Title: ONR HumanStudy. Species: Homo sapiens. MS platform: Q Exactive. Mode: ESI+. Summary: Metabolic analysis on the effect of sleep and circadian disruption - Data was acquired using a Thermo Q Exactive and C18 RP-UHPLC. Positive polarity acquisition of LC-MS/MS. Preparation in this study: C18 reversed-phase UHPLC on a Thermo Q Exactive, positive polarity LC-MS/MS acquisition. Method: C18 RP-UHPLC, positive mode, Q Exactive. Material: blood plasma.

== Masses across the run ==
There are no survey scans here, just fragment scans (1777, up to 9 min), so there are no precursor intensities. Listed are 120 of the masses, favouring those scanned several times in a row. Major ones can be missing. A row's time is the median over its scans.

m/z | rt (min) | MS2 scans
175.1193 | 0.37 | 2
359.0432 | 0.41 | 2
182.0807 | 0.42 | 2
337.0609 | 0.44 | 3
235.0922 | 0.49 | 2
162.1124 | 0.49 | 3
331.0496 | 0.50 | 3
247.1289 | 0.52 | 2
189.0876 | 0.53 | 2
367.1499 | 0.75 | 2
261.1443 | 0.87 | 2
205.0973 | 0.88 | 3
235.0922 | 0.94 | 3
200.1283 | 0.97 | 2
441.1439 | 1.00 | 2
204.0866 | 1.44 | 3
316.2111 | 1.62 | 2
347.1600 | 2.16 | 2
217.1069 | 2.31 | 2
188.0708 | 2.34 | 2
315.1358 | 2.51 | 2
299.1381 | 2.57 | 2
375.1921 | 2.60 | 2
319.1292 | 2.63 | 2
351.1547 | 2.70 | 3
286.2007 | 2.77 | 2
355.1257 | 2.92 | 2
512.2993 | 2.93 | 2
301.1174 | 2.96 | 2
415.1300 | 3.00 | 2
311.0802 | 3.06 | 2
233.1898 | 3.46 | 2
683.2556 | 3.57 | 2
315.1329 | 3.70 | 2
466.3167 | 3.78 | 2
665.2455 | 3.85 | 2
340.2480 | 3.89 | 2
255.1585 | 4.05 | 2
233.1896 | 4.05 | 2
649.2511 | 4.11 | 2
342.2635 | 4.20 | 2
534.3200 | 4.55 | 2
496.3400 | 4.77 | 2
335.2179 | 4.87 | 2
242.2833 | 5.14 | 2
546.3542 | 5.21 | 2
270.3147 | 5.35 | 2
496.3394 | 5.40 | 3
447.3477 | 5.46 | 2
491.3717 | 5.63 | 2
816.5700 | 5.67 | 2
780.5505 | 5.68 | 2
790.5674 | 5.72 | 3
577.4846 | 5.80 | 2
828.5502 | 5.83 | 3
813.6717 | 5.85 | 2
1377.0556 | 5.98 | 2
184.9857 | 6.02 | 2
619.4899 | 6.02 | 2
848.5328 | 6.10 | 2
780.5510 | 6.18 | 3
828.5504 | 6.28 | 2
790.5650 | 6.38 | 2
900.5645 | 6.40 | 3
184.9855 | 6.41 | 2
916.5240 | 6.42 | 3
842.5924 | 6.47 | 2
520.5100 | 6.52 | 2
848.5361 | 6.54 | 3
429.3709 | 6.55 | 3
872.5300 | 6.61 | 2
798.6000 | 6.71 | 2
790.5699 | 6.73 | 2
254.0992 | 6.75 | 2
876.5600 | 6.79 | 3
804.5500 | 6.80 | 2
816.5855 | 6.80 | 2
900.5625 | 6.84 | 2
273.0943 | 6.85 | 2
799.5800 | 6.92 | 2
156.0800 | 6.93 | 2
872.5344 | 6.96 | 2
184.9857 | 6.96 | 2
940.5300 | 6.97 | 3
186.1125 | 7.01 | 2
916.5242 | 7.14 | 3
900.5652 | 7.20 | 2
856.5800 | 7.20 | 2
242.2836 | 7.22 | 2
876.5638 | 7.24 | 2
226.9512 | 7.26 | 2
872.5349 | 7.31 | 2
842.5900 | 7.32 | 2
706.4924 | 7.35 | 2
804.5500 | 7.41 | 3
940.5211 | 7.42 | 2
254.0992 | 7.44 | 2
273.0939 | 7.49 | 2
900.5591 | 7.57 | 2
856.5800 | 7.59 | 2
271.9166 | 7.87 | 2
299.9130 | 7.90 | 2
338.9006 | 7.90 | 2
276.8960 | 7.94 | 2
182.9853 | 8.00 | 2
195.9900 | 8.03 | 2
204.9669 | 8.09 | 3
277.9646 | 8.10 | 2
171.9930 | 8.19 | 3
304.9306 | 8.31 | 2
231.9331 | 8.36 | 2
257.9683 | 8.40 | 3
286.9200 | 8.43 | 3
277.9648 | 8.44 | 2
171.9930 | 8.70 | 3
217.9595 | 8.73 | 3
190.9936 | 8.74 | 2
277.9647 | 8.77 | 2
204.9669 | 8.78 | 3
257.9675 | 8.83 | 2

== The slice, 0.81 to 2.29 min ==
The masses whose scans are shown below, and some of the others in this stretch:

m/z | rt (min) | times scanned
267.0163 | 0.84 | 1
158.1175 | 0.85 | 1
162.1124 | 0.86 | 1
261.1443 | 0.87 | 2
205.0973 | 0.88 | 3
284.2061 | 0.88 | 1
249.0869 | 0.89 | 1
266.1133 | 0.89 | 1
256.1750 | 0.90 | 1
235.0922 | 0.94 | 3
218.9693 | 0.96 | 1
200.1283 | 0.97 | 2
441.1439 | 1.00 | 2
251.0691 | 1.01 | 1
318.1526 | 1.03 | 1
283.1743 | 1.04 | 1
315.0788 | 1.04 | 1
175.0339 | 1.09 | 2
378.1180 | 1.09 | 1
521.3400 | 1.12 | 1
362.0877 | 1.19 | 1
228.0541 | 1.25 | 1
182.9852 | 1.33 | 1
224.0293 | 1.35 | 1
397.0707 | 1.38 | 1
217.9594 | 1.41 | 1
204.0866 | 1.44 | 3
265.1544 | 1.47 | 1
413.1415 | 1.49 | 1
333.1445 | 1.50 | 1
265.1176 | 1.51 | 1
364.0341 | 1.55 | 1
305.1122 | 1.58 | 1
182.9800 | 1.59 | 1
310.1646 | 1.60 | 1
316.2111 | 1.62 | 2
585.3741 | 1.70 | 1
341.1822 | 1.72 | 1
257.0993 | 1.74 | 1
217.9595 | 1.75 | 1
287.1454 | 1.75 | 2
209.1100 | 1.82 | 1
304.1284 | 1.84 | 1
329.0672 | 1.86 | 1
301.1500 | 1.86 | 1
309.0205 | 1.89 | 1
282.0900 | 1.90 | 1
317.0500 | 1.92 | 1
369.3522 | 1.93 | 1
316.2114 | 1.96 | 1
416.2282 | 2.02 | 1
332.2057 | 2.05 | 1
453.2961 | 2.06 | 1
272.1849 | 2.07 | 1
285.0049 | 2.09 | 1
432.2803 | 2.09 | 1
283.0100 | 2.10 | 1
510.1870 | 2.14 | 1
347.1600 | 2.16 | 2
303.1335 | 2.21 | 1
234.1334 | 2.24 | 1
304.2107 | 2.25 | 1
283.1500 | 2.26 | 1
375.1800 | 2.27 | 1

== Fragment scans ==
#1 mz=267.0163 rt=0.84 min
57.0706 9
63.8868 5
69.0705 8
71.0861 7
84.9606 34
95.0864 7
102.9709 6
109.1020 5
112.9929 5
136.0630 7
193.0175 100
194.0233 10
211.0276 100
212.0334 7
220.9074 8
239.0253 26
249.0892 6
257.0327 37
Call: Reads as metal adduct ion.

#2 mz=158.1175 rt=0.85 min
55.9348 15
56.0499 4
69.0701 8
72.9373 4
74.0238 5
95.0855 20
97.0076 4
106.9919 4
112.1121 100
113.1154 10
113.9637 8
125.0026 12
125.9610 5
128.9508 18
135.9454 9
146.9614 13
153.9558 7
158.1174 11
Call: Likely formula C8H15NO2 ([M+H]+, ion C8H16NO2+).
Chance of each structure for C8H15NO2 [M+H]+: 2-aminooct-5-enoic acid, CCC=CCCC(N)C(=O)O 47%; 2-amino-6-methylhept-5-enoic acid, CC(C)=CCCC(N)C(=O)O 5%; 5-propylpyrrolidine-2-carboxylic acid, CCCC1CCC(C(=O)O)N1 5%; none of these 43%
Peak assignments: m/z 56.0499 C3H6N+; m/z 69.0701 C5H9+ (loss of C3H7NO2); m/z 74.0238 C2H4NO2+ (loss of C6H12); m/z 95.0855 C7H11+ (loss of CH5NO2); m/z 112.1121 C7H14N+ (loss of CH2O2); m/z 158.1174 precursor

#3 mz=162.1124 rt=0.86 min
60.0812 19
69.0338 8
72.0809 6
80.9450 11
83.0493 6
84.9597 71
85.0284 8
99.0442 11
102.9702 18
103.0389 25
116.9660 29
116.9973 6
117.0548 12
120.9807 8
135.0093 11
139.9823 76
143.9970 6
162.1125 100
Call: Ion formula C7H16NO3+; adduct and structure open. Some main peaks are unassigned, so the spectrum may be mixed.

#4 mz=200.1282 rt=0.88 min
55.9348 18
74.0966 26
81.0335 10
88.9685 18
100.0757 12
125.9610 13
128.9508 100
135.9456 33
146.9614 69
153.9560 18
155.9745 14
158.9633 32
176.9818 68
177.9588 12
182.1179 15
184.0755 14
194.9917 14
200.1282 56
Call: Ion formula probably C10H18NO3+. Another ion of the same compound would help confirm this. Some main peaks are unassigned, so the spectrum may be mixed.

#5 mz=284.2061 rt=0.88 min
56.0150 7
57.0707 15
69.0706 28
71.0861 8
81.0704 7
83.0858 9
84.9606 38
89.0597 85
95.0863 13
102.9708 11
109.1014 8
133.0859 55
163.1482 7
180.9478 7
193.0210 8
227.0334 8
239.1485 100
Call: Likely formula C12H26O6 ([M+NH4]+, ion C12H30NO6+).
Peak assignments: m/z 57.0707 C4H9+; m/z 69.0706 C5H9+; m/z 71.0861 C5H11+; m/z 81.0704 C6H9+; m/z 83.0858 C6H11+; m/z 89.0597 C4H9O2+; m/z 95.0863 C7H11+; m/z 109.1014 C8H13+; m/z 133.0859 C6H13O3+; m/z 239.1485 C10H23O6+ (loss of C2H7N)

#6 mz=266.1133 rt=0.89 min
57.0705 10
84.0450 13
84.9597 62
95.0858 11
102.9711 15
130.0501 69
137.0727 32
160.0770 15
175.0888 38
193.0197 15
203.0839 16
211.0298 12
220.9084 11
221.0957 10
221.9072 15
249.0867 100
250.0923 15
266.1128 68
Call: Ion formula C12H16N3O4+; adduct and structure open. Another ion of the same compound would help confirm this.

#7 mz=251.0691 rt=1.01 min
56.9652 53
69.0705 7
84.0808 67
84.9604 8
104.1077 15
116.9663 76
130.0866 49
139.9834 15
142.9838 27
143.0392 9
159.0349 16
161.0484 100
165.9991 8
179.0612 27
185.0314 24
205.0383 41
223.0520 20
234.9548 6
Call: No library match. No formula scored well. By mass alone: 130.0866 C6H12NO2+, 104.1077 C5H14NO+, 84.0808 C5H10N+, 69.0705 C5H9+.

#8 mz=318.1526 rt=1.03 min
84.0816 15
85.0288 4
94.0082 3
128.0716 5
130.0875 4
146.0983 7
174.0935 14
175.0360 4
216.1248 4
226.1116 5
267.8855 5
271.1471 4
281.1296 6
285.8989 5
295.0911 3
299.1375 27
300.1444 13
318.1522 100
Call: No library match. No formula scored well. By mass alone: 85.0288 C4H5O2+, 84.0816 C5H10N+.

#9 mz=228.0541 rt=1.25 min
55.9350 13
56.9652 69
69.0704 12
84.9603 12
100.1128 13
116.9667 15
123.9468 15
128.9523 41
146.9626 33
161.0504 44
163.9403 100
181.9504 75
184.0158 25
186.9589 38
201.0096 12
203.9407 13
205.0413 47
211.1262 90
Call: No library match. No formula scored well. By mass alone: 69.0704 C5H9+.

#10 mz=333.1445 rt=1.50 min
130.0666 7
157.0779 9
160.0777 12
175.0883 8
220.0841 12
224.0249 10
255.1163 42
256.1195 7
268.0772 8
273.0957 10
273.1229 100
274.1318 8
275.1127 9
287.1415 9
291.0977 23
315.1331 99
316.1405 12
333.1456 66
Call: Ion formula probably C17H21N2O5+.
Peak assignments: m/z 220.0841 C11H12N2O3+•; m/z 273.1229 C15H17N2O3+ (loss of C2H4O2); m/z 291.0977 C14H15N2O5+ (loss of C3H6); m/z 315.1331 C17H19N2O4+ (loss of H2O); m/z 316.1405 C17H20N2O4+•; m/z 333.1456 precursor

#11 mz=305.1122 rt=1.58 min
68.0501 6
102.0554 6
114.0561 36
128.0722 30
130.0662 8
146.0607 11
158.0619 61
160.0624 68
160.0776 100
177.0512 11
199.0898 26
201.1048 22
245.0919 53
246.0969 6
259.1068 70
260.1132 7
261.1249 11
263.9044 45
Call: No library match. No formula scored well. Losses from the precursor: CH2O2 to 259.1068, C2H4O2 to 245.0919. By mass alone: 102.0554 C4H8NO2+, 68.0501 C4H6N+.

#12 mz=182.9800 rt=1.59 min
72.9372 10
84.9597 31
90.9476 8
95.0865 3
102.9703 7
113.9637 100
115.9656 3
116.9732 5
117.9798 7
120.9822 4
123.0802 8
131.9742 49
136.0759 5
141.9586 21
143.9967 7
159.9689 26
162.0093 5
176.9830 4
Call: Reads as inorganic or metal-containing ion.

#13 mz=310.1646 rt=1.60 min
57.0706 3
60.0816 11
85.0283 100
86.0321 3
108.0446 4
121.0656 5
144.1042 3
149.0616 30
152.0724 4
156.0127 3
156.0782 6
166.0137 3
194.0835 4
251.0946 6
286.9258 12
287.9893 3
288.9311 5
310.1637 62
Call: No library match. No formula scored well. By mass alone: 121.0656 C8H9O+, 85.0283 C4H5O2+, 60.0816 C3H10N+.

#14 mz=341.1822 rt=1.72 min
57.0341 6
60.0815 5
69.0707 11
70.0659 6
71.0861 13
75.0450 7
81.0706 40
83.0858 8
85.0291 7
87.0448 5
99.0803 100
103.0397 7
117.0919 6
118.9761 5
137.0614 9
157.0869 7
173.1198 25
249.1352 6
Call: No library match. Formula candidates: C15H25N4O5+, score 0.16. By mass alone: 103.0397 C4H7O3+, 87.0448 C4H7O2+, 85.0291 C4H5O2+, 83.0858 C6H11+, 81.0706 C6H9+, 71.0861 C5H11+, 70.0659 C4H8N+, 69.0707 C5H9+, 57.0341 C3H5O+.

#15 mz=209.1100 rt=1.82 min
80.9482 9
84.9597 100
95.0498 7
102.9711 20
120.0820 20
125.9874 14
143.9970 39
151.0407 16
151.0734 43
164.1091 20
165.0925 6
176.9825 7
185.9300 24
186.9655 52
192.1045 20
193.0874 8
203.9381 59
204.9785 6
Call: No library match. No formula scored well.

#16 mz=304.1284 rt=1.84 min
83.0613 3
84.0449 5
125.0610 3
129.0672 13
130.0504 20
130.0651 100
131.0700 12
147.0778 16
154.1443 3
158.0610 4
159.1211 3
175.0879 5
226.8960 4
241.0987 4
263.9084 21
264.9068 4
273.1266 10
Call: Likely formula C15H17N3O4 ([M+H]+, ion C15H18N3O4+). This scan alone may not settle the call.
Chance of each structure for C15H17N3O4 [M+H]+: indol-3-ylacetylglutamine, NC(=O)CCC(NC(=O)Cc1c[nH]c2ccccc12)C(=O)O 10%; none of these 90%
Peak assignments: m/z 84.0449 C4H6NO+; m/z 130.0504 C5H8NO3+; m/z 130.0651 C9H8N+

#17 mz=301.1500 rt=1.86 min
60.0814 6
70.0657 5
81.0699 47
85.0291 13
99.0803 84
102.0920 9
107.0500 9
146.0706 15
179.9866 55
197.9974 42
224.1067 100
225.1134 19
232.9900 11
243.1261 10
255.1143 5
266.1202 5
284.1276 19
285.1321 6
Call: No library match. No formula scored well. By mass alone: 102.0920 C5H12NO+, 85.0291 C4H5O2+, 81.0699 C6H9+, 60.0814 C3H10N+.

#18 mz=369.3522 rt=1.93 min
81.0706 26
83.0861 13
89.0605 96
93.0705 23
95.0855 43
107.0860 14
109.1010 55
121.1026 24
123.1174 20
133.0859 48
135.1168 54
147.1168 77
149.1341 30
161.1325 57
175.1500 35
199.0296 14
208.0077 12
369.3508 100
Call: Likely formula C27H48O2 ([M+H-2H2O]+, ion C27H45+). Likely class: Steroids and steroid derivatives.
Peak assignments: m/z 81.0706 C6H9+; m/z 83.0861 C6H11+; m/z 93.0705 C7H9+; m/z 95.0855 C7H11+; m/z 107.0860 C8H11+; m/z 109.1010 C8H13+; m/z 123.1174 C9H15+; m/z 135.1168 C10H15+; m/z 147.1168 C11H15+; m/z 161.1325 C12H17+; m/z 369.3508 precursor

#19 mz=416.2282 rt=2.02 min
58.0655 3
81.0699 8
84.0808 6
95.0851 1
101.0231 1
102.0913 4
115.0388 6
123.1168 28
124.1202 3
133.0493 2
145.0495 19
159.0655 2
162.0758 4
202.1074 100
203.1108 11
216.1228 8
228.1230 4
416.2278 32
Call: Likely formula C20H33NO8 ([M+H]+, ion C20H34NO8+).
Chance of each structure for C20H33NO8 [M+H]+: COC(=O)CCC(=O)OC1CC(C)(C)N(CCOC(=O)CCC(=O)O)C(C)(C)C1 (in silico) 21%; none of these 79%
Peak assignments: m/z 81.0699 C6H9+; m/z 84.0808 C5H10N+; m/z 102.0913 C5H12NO+; m/z 115.0388 C5H7O3+; m/z 123.1168 C9H15+; m/z 145.0495 C6H9O4+; m/z 162.0758 C6H12NO4+; m/z 202.1074 C9H16NO4+; m/z 216.1228 C10H18NO4+; m/z 416.2278 precursor

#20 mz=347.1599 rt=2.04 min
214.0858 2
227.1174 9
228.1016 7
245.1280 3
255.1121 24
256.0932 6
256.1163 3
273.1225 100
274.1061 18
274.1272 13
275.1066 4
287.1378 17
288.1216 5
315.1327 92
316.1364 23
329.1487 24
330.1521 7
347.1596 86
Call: Ion formula C18H23N2O5+; adduct and structure open.
Peak assignments: m/z 227.1174 C14H15N2O+; m/z 228.1016 C14H14NO2+; m/z 255.1121 C15H15N2O2+ (loss of C3H8O3); m/z 273.1225 C15H17N2O3+ (loss of C3H6O2); m/z 274.1061 C15H16NO4+ (loss of C3H7NO); m/z 287.1378 C16H19N2O3+ (loss of C2H4O2); m/z 288.1216 C16H18NO4+ (loss of C2H5NO); m/z 315.1327 C17H19N2O4+ (loss of CH4O); m/z 329.1487 C18H21N2O4+ (loss of H2O); m/z 347.1596 precursor

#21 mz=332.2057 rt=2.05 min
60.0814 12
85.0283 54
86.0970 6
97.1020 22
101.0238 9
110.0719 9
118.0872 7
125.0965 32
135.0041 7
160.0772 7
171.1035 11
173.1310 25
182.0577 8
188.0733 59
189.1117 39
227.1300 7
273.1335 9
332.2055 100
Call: Lipid: CAR 9:1;O2 (C16H29NO6, [M+H]+).
Peak assignments: m/z 60.0814 C3H10N+; m/z 85.0283 C4H5O2+; m/z 86.0970 C5H12N+; m/z 97.1020 C7H13+; m/z 101.0238 C4H5O3+; m/z 125.0965 C8H13O+; m/z 171.1035 C12H13N+•; m/z 182.0577 C9H10O4+•; m/z 189.1117 C9H17O4+; m/z 227.1300 C15H17NO+•; m/z 273.1335 C13H21O6+ (loss of C3H9N); m/z 332.2055 precursor

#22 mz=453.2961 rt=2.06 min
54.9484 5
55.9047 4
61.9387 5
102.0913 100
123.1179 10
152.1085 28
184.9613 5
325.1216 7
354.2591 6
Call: Ion formula probably C24H41N2O6+.
Chance of each structure for C24H40N2O6 [M+H]+: C=CCNC(=O)OC1CCC2(C)C(CC(=O)N3CCCC3CO)C(O)CCC2C1(C)CO 37%; none of these 63%
Peak assignments: m/z 102.0913 C5H12NO+

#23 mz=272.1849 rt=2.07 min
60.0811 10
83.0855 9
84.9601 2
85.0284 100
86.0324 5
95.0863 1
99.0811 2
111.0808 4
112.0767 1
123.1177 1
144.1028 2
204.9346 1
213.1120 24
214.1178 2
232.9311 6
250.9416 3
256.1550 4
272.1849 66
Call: Level 3: CAR 7:1 | C14H25NO4 | [M+H]+.
Peak assignments: m/z 60.0811 C3H10N+; m/z 83.0855 C6H11+; m/z 85.0284 C4H5O2+; m/z 213.1120 C11H17O4+ (loss of C3H9N); m/z 272.1849 precursor

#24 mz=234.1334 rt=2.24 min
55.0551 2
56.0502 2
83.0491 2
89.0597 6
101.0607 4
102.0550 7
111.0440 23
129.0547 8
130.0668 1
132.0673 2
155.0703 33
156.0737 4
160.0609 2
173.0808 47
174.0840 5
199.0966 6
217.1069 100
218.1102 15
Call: Ion formula C10H20NO5+; adduct and structure open.
Peak assignments: m/z 89.0597 C4H9O2+; m/z 111.0440 C6H7O2+; m/z 129.0547 C6H9O3+; m/z 155.0703 C8H11O3+; m/z 173.0808 C8H13O4+ (loss of C2H7NO); m/z 199.0966 C10H15O4+ (loss of H2O + NH3); m/z 217.1069 C10H17O5+ (loss of NH3)

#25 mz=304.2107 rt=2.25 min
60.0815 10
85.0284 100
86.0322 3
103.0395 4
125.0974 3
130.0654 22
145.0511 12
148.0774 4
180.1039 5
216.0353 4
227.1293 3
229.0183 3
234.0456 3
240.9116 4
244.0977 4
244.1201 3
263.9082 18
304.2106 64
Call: [M+H]+ of CAR 8:0;O, C15H29NO5 (rule-based lipid annotation). Only the carbons, unsaturation and extra oxygens of the chain are known.
Peak assignments: m/z 60.0815 C3H10N+; m/z 85.0284 C4H5O2+; m/z 103.0395 C4H7O3+; m/z 130.0654 C9H8N+; m/z 304.2106 precursor

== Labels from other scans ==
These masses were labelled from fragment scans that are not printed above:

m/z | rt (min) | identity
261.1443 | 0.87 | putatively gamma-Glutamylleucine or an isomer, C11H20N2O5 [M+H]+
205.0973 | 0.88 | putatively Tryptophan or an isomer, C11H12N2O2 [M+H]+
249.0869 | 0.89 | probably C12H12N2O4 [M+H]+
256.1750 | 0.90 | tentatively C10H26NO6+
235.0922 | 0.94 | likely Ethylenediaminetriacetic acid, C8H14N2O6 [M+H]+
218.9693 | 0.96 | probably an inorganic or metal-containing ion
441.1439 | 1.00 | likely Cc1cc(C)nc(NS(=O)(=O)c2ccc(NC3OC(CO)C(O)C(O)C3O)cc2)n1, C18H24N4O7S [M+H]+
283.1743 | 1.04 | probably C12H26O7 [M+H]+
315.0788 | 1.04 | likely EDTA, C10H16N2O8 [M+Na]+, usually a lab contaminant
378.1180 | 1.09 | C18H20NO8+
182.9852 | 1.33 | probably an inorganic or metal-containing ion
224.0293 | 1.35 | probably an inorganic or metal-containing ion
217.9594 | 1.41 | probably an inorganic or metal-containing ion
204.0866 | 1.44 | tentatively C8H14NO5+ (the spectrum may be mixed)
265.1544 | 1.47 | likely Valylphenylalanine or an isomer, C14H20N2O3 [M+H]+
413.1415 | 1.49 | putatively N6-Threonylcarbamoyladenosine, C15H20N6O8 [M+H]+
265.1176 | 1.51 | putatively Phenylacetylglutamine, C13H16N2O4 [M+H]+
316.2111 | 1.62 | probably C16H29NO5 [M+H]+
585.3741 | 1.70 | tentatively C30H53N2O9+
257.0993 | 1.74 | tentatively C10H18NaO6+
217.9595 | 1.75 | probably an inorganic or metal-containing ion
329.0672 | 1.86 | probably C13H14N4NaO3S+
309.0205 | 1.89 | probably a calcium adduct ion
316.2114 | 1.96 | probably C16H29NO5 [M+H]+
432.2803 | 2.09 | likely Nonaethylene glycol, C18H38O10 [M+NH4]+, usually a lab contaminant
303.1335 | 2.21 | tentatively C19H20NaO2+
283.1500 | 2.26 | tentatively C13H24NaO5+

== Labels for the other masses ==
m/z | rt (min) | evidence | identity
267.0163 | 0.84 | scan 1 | probably a metal adduct ion
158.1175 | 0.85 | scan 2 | probably C8H15NO2 [M+H]+
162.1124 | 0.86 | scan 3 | probably C7H16NO3+ (the spectrum may be mixed)
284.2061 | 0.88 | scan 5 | probably C12H26O6 [M+NH4]+
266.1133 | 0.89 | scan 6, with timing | probably [M+NH4]+ of the molecule that gives 249.0869 (C12H12N2O4)
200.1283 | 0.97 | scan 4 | tentatively C10H18NO3+ (the spectrum may be mixed)
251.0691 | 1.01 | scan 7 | unlabelled
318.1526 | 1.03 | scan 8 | unlabelled
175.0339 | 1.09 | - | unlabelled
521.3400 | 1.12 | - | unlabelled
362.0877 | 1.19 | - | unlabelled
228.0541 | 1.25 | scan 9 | unlabelled
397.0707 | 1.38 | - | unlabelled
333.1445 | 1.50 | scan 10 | tentatively C17H21N2O5+
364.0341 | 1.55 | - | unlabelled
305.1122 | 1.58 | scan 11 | unlabelled
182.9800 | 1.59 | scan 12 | probably an inorganic or metal-containing ion
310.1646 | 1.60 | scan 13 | unlabelled
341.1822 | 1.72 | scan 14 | unlabelled
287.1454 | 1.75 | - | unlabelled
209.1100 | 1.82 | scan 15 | unlabelled
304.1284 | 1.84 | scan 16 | probably C15H17N3O4 [M+H]+
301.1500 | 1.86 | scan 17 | unlabelled
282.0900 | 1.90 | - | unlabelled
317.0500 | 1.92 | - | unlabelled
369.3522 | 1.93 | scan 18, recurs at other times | probably C27H48O2 [M+H-2H2O]+ (perhaps background, or a peak's tail)
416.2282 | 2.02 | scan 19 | probably C20H33NO8 [M+H]+
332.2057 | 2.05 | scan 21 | CAR 9:1;O2, C16H29NO6 [M+H]+
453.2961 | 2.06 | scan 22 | tentatively C24H41N2O6+
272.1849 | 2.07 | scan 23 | CAR 7:1, C14H25NO4 [M+H]+
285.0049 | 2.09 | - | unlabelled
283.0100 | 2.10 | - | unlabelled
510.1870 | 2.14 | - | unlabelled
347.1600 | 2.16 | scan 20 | C18H23N2O5+
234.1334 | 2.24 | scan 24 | C10H20NO5+
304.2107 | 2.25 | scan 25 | CAR 8:0;O, C15H29NO5 [M+H]+
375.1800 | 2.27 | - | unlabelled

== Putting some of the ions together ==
- At 0.89 min, 2 masses probably come from one molecule, C12H12N2O4: 249.0869 [M+H]+ and 266.1133 [M+NH4]+.